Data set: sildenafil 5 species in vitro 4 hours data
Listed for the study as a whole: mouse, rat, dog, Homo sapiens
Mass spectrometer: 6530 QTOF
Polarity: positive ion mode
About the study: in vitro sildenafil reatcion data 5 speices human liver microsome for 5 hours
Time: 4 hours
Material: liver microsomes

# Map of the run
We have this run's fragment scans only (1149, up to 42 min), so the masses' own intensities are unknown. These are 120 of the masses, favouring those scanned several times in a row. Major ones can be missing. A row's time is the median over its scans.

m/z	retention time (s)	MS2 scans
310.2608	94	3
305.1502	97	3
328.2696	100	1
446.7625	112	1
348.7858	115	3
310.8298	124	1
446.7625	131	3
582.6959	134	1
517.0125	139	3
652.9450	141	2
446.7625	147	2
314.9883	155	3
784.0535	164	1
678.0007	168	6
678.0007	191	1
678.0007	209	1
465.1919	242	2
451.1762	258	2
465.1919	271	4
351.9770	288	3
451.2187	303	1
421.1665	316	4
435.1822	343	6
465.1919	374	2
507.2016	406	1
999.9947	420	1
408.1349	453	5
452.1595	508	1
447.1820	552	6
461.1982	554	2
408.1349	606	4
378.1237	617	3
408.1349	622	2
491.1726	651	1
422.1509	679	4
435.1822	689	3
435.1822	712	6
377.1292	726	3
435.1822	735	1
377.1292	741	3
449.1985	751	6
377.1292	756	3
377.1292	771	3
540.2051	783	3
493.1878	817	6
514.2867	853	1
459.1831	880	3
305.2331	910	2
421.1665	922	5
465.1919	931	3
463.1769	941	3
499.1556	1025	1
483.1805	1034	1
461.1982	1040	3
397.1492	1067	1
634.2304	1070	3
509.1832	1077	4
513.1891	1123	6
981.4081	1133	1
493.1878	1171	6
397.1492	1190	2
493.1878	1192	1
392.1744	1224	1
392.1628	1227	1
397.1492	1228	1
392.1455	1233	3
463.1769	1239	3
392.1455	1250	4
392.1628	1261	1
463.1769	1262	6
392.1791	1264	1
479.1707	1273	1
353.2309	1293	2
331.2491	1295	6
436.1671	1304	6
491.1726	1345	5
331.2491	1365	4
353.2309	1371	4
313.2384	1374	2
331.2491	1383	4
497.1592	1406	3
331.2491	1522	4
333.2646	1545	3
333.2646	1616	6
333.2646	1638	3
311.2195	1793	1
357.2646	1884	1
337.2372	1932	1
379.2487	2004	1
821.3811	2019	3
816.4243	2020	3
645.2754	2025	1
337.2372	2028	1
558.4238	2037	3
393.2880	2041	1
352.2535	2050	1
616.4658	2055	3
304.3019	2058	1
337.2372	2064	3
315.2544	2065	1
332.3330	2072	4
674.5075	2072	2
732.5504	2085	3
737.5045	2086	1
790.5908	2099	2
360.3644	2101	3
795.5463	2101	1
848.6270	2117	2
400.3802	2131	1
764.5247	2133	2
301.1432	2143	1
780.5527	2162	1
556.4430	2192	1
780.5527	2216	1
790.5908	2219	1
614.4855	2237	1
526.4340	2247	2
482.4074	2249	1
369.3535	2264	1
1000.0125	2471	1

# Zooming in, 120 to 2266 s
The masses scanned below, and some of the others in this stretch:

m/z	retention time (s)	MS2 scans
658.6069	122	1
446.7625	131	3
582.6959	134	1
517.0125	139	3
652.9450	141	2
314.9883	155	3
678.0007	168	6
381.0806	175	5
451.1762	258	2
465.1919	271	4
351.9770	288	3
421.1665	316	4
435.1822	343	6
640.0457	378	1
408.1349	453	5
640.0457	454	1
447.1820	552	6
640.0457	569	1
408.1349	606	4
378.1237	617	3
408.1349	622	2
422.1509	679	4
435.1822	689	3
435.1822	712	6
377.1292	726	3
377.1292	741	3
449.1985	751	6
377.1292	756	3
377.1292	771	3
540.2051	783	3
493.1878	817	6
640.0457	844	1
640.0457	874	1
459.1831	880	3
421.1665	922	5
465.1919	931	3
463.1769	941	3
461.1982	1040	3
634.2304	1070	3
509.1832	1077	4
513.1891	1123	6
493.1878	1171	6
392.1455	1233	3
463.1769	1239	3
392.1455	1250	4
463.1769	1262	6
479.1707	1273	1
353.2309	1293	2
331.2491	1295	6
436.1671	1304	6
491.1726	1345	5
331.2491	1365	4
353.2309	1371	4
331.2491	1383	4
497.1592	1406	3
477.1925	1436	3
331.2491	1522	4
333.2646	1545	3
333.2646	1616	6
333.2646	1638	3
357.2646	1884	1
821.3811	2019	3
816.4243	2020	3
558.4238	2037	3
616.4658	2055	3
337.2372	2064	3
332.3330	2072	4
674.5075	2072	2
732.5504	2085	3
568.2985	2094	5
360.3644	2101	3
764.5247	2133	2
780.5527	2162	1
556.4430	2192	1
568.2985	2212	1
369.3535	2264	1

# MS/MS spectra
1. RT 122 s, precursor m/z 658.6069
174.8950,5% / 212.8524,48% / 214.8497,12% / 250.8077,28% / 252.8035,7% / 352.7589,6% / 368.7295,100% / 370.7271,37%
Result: Likely inorganic or metal-containing ion. (p = 0.80)

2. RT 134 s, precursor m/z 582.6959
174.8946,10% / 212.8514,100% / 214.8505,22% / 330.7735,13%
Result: Likely inorganic or metal-containing ion. (p = 0.80)

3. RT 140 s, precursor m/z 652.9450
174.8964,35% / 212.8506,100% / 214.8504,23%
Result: Likely inorganic or metal-containing ion. (p = 0.80)

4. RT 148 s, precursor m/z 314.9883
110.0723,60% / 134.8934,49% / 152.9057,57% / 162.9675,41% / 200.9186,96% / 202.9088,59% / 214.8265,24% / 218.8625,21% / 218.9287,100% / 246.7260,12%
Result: Likely inorganic or metal-containing ion. (p = 0.65)

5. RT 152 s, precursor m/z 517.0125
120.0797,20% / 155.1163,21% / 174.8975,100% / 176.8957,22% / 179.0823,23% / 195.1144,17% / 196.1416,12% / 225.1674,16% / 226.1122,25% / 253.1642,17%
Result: Likely inorganic or metal-containing ion. This scan alone may not settle the call. (p = 0.55)

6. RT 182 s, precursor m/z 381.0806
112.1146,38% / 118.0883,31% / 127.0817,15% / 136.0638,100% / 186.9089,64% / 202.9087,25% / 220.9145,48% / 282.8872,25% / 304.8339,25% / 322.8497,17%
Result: Likely inorganic or metal-containing ion. (p = 0.65)

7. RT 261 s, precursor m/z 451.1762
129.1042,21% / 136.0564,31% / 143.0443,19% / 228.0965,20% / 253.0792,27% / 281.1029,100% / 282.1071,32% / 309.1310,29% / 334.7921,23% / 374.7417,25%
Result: Best ion formula, uncertain: C19H27N6O5S+. (p = 0.57).
Ranked candidates for C19H26N6O5S [M+H]+: CCOc1ccc(S(=O)(=O)NCCN)cc1-c1nn2c(C(O)CC)nc(C)c2c(=O)[nH]1 (in silico): 0.05; CCOc1ccc(S(=O)(=O)NCCN)cc1-c1nc2c(CC(C)O)nn(C)c2c(=O)[nH]1: 0.05; CCOc1ccc(S(=O)(=O)NCCN)cc1-c1nn2c(CC(C)O)nc(C)c2c(=O)[nH]1 (in silico): 0.03; CCCc1nc(CO)c2c(=O)[nH]c(-c3cc(S(=O)(=O)NCCN)ccc3OCC)nn12 (in silico): 0.03; not listed: 0.84
Peak formulas, by exact mass: 309.1310 C12H17N6O4+; 281.1029 C7H17N6O4S+; 228.0965 C7H12N6O3+•

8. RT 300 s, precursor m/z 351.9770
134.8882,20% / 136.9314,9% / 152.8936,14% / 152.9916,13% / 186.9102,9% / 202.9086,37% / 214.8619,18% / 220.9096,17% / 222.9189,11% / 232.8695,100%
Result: Likely inorganic or metal-containing ion. (p = 0.65)

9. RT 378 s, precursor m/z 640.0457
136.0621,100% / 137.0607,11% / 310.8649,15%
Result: Tentatively Nc1ncnc2c1ncn2C1OC(COP(=O)(O)OP(=O)(O)OCC(O)C(O)C(O)C=O)C(O)C1OP(=O)(O)O or a related isomer (C15H24N5O17P3, [M+H]+). (p = 0.52).
Ranked candidates for C15H24N5O17P3 [M+H]+: Nc1ncnc2c1ncn2C1OC(COP(=O)(O)OP(=O)(O)OCC(O)C(O)C(O)C=O)C(O)C1OP(=O)(O)O: 0.06; Nc1ncnc2c1ncn2C1OC(COP(=O)(O)OP(=O)(O)OCC2OC(O)C(O)C2O)C(O)C1OP(=O)(O)O: 0.05; ADP-ribose 2'-phosphate, Nc1ncnc2c1ncn2C1OC(COP(=O)(O)OP(=O)(O)OC2OC(CO)C(O)C2O)C(O)C1OP(=O)(O)O: 0.03; not listed: 0.86
Peak formulas, by exact mass: 137.0607 C8H9O2+; 136.0621 C5H6N5+

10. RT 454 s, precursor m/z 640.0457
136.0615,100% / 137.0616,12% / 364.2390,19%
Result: Tentatively Nc1ncnc2c1ncn2C1OC(COP(=O)(O)OP(=O)(O)OCC(O)C(O)C(O)C=O)C(O)C1OP(=O)(O)O or a related isomer (C15H24N5O17P3, [M+H]+). (p = 0.52).
Ranked candidates for C15H24N5O17P3 [M+H]+: Nc1ncnc2c1ncn2C1OC(COP(=O)(O)OP(=O)(O)OCC(O)C(O)C(O)C=O)C(O)C1OP(=O)(O)O: 0.07; Nc1ncnc2c1ncn2C1OC(COP(=O)(O)OP(=O)(O)OCC2OC(O)C(O)C2O)C(O)C1OP(=O)(O)O: 0.05; ADP-ribose 2'-phosphate, Nc1ncnc2c1ncn2C1OC(COP(=O)(O)OP(=O)(O)OC2OC(CO)C(O)C2O)C(O)C1OP(=O)(O)O: 0.03; not listed: 0.85

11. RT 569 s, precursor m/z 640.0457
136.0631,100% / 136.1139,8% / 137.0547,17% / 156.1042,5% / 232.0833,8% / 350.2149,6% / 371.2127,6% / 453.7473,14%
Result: Best ion formula, uncertain: C15H25N5O17P3+. (p = 0.68).
Ranked candidates for C15H24N5O17P3 [M+H]+: ADP-ribose 1''-phosphate, Nc1ncnc2c1ncn2C1OC(COP(=O)(O)OP(=O)(O)OCC2OC(OP(=O)(O)O)C(O)C2O)C(O)C1O: 0.17; ADP-ribose 2'-phosphate, Nc1ncnc2c1ncn2C1OC(COP(=O)(O)OP(=O)(O)OC2OC(CO)C(O)C2O)C(O)C1OP(=O)(O)O: 0.05; Nc1ncnc2c1ncn2C1OC(COP(=O)(O)OP(=O)(O)OCC2OC(O)C(O)C2O)C(O)C1OP(=O)(O)O: 0.04; Nc1ncnc2c1ncn2C1OC(COP(=O)(OCC(O)C(O)C(C=O)OP(=O)(O)O)OP(=O)(O)O)C(O)C1O: 0.03; not listed: 0.71

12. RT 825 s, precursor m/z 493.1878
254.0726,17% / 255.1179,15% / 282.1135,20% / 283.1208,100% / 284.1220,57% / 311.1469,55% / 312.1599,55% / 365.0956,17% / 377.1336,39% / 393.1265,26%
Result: Best ion formula, uncertain: C21H29N6O6S+. (p = 0.57).
Peak formulas, by exact mass: 377.1336 C16H19N5O6+•; 365.0956 C18H15N5O2S+•; 284.1220 C16H18N3S+

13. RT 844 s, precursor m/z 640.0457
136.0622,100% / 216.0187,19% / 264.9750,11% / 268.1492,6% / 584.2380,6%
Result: Best ion formula, uncertain: C15H25N5O17P3+. (p = 0.68).
Ranked candidates for C15H24N5O17P3 [M+H]+: ADP-ribose 1''-phosphate, Nc1ncnc2c1ncn2C1OC(COP(=O)(O)OP(=O)(O)OCC2OC(OP(=O)(O)O)C(O)C2O)C(O)C1O: 0.14; ADP-ribose 2'-phosphate, Nc1ncnc2c1ncn2C1OC(COP(=O)(O)OP(=O)(O)OC2OC(CO)C(O)C2O)C(O)C1OP(=O)(O)O: 0.05; Nc1ncnc2c1ncn2C1OC(COP(=O)(O)OP(=O)(O)OCC2OC(O)C(O)C2O)C(O)C1OP(=O)(O)O: 0.04; Nc1ncnc2c1ncn2C1(C2OC(CO)C(O)C2O)OC(COP(=O)(O)OP(=O)(O)OP(=O)(O)O)C(O)C1O: 0.04; not listed: 0.73
Peak formulas, by exact mass: 136.0622 C5H6N5+

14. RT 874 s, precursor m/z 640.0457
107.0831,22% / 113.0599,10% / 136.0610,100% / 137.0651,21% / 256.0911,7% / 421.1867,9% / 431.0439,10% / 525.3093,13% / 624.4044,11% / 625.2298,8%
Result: Best ion formula, uncertain: C15H25N5O17P3+. (p = 0.82).
Ranked candidates for C15H24N5O17P3 [M+H]+: ADP-ribose 1''-phosphate, Nc1ncnc2c1ncn2C1OC(COP(=O)(O)OP(=O)(O)OCC2OC(OP(=O)(O)O)C(O)C2O)C(O)C1O: 0.13; ADP-ribose 2'-phosphate, Nc1ncnc2c1ncn2C1OC(COP(=O)(O)OP(=O)(O)OC2OC(CO)C(O)C2O)C(O)C1OP(=O)(O)O: 0.06; Nc1ncnc2c1ncn2C1OC(COP(=O)(O)OP(=O)(O)OCC2OC(O)C(O)C2O)C(O)C1OP(=O)(O)O: 0.04; not listed: 0.77
Peak formulas, by exact mass: 136.0610 C4H10NO4+; 113.0599 C6H9O2+

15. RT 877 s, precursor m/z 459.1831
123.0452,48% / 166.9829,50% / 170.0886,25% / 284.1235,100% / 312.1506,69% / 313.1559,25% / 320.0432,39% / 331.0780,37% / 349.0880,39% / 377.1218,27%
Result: Best ion formula, uncertain: C21H27N6O4S+. This scan alone may not settle the call. (p = 0.71).
Ranked candidates for C21H26N6O4S [M+H]+: CCCc1nc(C)c2c(=O)[nH]c(-c3cc(S(=O)(=O)N4C=CNCC4)ccc3OCC)nn12 (in silico): 0.13; not listed: 0.87
Peak formulas, by exact mass: 331.0780 C19H13N3OS+•; 312.1506 C13H22N5O2S+; 123.0452 C7H7O2+

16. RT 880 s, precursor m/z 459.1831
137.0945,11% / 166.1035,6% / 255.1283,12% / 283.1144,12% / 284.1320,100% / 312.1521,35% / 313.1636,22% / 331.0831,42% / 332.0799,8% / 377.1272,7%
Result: Ion C21H27N6O4S+, likely [M+H]+ of C21H26N6O4S; structure open. (p = 0.72).
Ranked candidates for C21H26N6O4S [M+H]+: CCCc1nc(C)c2c(=O)[nH]c(-c3cc(S(=O)(=O)N4C=CNCC4)ccc3OCC)nn12 (in silico): 0.21; not listed: 0.79
Peak formulas, by exact mass: 312.1521 C15H24N2O3S+•; 284.1320 C14H22NO3S+; 283.1144 C16H17N3S+•; 255.1283 C11H19N4OS+; 137.0945 C7H11N3+•

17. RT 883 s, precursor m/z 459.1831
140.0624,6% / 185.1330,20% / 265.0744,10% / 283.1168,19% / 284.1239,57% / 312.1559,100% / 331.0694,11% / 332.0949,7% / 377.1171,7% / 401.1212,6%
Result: Best ion formula, uncertain: C21H27N6O4S+. (p = 0.64).
Ranked candidates for C21H26N6O4S [M+H]+: CCCc1nc(C)c2c(=O)[nH]c(-c3cc(S(=O)(=O)N4C=CNCC4)ccc3OCC)nn12 (in silico): 0.21; not listed: 0.79
Peak formulas, by exact mass: 185.1330 C14H17+

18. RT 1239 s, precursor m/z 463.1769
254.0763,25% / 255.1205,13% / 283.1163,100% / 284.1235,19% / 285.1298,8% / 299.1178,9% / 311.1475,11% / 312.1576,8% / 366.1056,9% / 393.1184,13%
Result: Best ion formula, uncertain: C20H27N6O5S+. This scan alone may not settle the call. (p = 0.69).
Peak formulas, by exact mass: 311.1475 C12H19N6O4+; 299.1178 C12H19N4O3S+; 284.1235 C16H18N3S+; 254.0763 C14H12N3S+

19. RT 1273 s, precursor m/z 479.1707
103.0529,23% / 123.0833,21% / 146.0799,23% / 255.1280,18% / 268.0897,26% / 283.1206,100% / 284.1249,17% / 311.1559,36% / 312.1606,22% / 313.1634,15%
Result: Best ion formula, uncertain: C20H27N6O6S+. (p = 0.57).
Ranked candidates for C20H26N6O6S [M+H]+: CCCc1nc(C)c2c(=O)[nH]c(-c3cc(S(=O)(=O)N(C)CC(=O)NO)ccc3OCC)nn12: 0.19; not listed: 0.81
Peak formulas, by exact mass: 313.1634 C12H21N6O4+; 311.1559 C16H25NO3S+•; 283.1206 C15H15N4O2+

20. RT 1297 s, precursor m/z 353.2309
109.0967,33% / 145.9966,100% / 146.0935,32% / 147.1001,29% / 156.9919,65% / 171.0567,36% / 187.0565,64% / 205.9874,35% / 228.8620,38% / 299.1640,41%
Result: Best ion formula, uncertain: C18H34NaO5+. Another ion of the same compound would help confirm this. Much of the strong signal is not assigned to this ion.

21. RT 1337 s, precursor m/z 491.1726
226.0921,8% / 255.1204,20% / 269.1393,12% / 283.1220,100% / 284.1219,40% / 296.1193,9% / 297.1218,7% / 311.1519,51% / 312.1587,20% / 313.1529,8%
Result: Ion C21H27N6O6S+, likely [M+H]+ of C21H26N6O6S; structure open. This scan alone may not settle the call. (p = 0.72).
Peak formulas, by exact mass: 311.1519 C17H19N4O2+; 284.1219 C16H18N3S+

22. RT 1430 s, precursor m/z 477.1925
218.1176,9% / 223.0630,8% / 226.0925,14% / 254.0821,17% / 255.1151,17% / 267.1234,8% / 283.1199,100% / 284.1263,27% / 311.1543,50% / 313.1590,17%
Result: Ion C21H29N6O5S+, likely [M+H]+ of C21H28N6O5S; structure open. (p = 0.74).
Ranked candidates for C21H28N6O5S [M+H]+: CCCc1nc(C)c2c(=O)[nH]c(-c3cc(S(=O)(=O)NCCNC(C)=O)ccc3OCC)nn12 (in silico): 0.11; not listed: 0.89
Peak formulas, by exact mass: 313.1590 C15H25N2O3S+; 311.1543 C14H23N4O2S+; 267.1234 C14H19O5+; 218.1176 C13H16NO2+

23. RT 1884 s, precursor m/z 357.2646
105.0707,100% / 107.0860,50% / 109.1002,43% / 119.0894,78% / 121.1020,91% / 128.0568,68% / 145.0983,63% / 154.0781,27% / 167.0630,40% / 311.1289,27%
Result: Best ion formula, uncertain: C20H37O5+. Much of the strong signal is not assigned to this ion.

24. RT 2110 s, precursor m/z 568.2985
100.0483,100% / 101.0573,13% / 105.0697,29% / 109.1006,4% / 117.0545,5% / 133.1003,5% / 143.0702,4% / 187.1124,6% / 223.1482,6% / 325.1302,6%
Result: Best ion formula, uncertain: C25H46NO13+. The call may need more than this one scan. Much of the strong signal is not assigned to this ion.

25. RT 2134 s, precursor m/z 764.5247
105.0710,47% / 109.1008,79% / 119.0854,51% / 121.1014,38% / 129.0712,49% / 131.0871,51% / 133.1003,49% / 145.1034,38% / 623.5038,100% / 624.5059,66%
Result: Ion formula C43H75NO8P+; adduct and structure open. (p = 0.99). Likely class: Glycerophospholipids.
Peak formulas, by exact mass: 129.0712 C10H9+; 121.1014 C9H13+; 119.0854 C9H11+; 109.1008 C8H13+; 105.0710 C8H9+

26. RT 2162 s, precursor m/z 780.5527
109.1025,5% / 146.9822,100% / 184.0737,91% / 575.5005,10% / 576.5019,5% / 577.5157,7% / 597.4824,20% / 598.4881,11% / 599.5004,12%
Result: Best ion formula, uncertain: C42H80NNaO8P+. (p = 0.62).
Peak formulas, by exact mass: 146.9822 C2H5NaO4P+; 109.1025 C8H13+

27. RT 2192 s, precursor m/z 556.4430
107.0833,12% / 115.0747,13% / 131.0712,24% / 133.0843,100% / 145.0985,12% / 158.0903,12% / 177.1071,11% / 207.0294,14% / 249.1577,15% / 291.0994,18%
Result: Best ion formula, uncertain: C28H62NO9+. Much of the strong signal is not assigned to this ion.

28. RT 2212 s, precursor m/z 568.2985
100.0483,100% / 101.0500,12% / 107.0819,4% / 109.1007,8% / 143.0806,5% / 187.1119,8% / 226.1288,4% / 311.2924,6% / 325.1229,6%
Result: Best ion formula, uncertain: C25H46NO13+. The call may need more than this one scan. Much of the strong signal is not assigned to this ion.

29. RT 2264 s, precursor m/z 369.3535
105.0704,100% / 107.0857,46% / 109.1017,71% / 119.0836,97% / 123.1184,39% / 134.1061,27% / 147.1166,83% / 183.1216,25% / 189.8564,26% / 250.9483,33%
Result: Best ion formula, uncertain: C27H45+. Much of the strong signal is not assigned to this ion.

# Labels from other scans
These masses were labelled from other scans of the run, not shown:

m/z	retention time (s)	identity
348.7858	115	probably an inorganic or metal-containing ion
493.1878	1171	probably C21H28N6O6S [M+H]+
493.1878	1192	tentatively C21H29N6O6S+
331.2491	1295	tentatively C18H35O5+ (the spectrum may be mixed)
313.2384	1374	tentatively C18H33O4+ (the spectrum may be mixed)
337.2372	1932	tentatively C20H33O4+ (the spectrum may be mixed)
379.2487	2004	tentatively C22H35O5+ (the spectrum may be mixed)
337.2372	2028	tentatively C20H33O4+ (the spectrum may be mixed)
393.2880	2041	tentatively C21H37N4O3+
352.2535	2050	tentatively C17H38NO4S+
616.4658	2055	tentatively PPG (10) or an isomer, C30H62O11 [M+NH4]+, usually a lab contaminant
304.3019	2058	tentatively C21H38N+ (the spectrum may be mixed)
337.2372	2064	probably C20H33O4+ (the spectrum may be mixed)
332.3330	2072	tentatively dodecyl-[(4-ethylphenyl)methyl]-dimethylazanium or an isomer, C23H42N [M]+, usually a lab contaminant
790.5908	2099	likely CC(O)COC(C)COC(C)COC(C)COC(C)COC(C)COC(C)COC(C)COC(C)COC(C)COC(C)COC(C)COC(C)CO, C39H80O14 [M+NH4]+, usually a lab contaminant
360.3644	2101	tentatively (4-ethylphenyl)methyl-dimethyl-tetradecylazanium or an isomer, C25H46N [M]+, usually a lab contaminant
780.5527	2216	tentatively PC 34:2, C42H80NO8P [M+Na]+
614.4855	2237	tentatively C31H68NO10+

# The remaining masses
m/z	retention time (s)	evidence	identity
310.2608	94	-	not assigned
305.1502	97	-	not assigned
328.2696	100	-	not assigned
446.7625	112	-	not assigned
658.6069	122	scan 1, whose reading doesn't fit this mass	not assigned
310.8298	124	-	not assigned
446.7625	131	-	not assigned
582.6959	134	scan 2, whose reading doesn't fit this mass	not assigned
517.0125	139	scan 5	probably an inorganic or metal-containing ion
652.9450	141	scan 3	probably an inorganic or metal-containing ion
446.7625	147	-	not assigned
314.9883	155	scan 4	probably an inorganic or metal-containing ion
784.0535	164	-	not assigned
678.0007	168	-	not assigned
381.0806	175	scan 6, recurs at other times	probably an inorganic or metal-containing ion (perhaps background, or a peak's tail)
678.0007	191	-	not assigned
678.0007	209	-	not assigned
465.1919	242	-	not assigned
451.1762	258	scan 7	tentatively C19H27N6O5S+
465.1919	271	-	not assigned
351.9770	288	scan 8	probably an inorganic or metal-containing ion
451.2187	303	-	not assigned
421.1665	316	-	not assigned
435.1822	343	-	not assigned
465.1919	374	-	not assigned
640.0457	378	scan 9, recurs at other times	tentatively Nc1ncnc2c1ncn2C1OC(COP(=O)(O)OP(=O)(O)OCC(O)C(O)C(O)C=O)C(O)C1OP(=O)(O)O or an isomer, C15H24N5O17P3 [M+H]+ (perhaps background, or a peak's tail)
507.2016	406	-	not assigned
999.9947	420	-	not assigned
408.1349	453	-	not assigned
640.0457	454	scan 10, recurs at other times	tentatively Nc1ncnc2c1ncn2C1OC(COP(=O)(O)OP(=O)(O)OCC(O)C(O)C(O)C=O)C(O)C1OP(=O)(O)O or an isomer, C15H24N5O17P3 [M+H]+ (perhaps background, or a peak's tail)
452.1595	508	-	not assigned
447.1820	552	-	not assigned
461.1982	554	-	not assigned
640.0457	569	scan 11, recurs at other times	tentatively C15H25N5O17P3+ (perhaps background, or a peak's tail)
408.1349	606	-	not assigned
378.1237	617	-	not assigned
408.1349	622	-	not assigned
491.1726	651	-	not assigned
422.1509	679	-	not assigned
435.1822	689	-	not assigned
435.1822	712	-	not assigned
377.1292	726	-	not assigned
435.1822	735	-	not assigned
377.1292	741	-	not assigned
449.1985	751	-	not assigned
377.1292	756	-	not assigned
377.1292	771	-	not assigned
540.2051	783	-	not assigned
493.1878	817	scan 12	tentatively C21H29N6O6S+
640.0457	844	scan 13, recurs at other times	tentatively C15H25N5O17P3+ (perhaps background, or a peak's tail)
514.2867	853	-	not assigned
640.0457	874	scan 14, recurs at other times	tentatively C15H25N5O17P3+ (perhaps background, or a peak's tail)
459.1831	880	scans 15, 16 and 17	probably C21H26N6O4S [M+H]+
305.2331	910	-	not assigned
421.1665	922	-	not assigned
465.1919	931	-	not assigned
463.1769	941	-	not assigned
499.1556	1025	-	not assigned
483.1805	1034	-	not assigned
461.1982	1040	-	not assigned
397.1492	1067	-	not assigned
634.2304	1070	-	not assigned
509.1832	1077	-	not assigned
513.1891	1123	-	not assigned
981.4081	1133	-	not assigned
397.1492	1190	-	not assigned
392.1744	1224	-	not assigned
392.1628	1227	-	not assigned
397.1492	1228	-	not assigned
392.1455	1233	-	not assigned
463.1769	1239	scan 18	tentatively C20H27N6O5S+
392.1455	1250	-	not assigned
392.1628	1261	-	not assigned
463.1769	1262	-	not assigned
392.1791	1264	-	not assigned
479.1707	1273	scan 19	tentatively C20H27N6O6S+
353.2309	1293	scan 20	tentatively C18H34NaO5+ (the spectrum may be mixed)
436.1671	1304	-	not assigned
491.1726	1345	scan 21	probably C21H26N6O6S [M+H]+
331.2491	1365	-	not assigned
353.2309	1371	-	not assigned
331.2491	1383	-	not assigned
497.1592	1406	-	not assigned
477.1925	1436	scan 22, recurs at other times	probably C21H28N6O5S [M+H]+ (perhaps background, or a peak's tail)
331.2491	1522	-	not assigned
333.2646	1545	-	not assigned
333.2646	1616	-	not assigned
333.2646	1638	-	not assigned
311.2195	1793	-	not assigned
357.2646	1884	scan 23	tentatively C20H37O5+ (the spectrum may be mixed)
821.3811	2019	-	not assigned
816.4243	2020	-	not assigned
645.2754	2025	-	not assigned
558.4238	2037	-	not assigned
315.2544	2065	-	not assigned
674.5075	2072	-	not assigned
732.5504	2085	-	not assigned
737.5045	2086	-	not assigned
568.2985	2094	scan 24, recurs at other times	tentatively C25H46NO13+ (the spectrum may be mixed) (perhaps background, or a peak's tail)
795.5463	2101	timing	probably [M+Na]+ of the molecule that gives 790.5908 (C39H80O14), usually a lab contaminant
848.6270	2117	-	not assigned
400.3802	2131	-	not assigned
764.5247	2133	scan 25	C43H75NO8P+
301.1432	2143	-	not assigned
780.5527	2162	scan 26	tentatively C42H80NNaO8P+
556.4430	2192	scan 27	tentatively C28H62NO9+ (the spectrum may be mixed)
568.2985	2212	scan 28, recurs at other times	tentatively C25H46NO13+ (the spectrum may be mixed) (perhaps background, or a peak's tail)
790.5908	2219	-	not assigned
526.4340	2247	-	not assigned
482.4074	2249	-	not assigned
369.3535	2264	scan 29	tentatively C27H45+ (the spectrum may be mixed)
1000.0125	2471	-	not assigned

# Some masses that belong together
- At 2099 s, 2 masses probably come from one molecule, likely CC(O)COC(C)COC(C)COC(C)COC(C)COC(C)COC(C)COC(C)COC(C)COC(C)COC(C)COC(C)COC(C)CO (C39H80O14), usually a lab contaminant: 790.5908 [M+NH4]+ and 795.5463 [M+Na]+.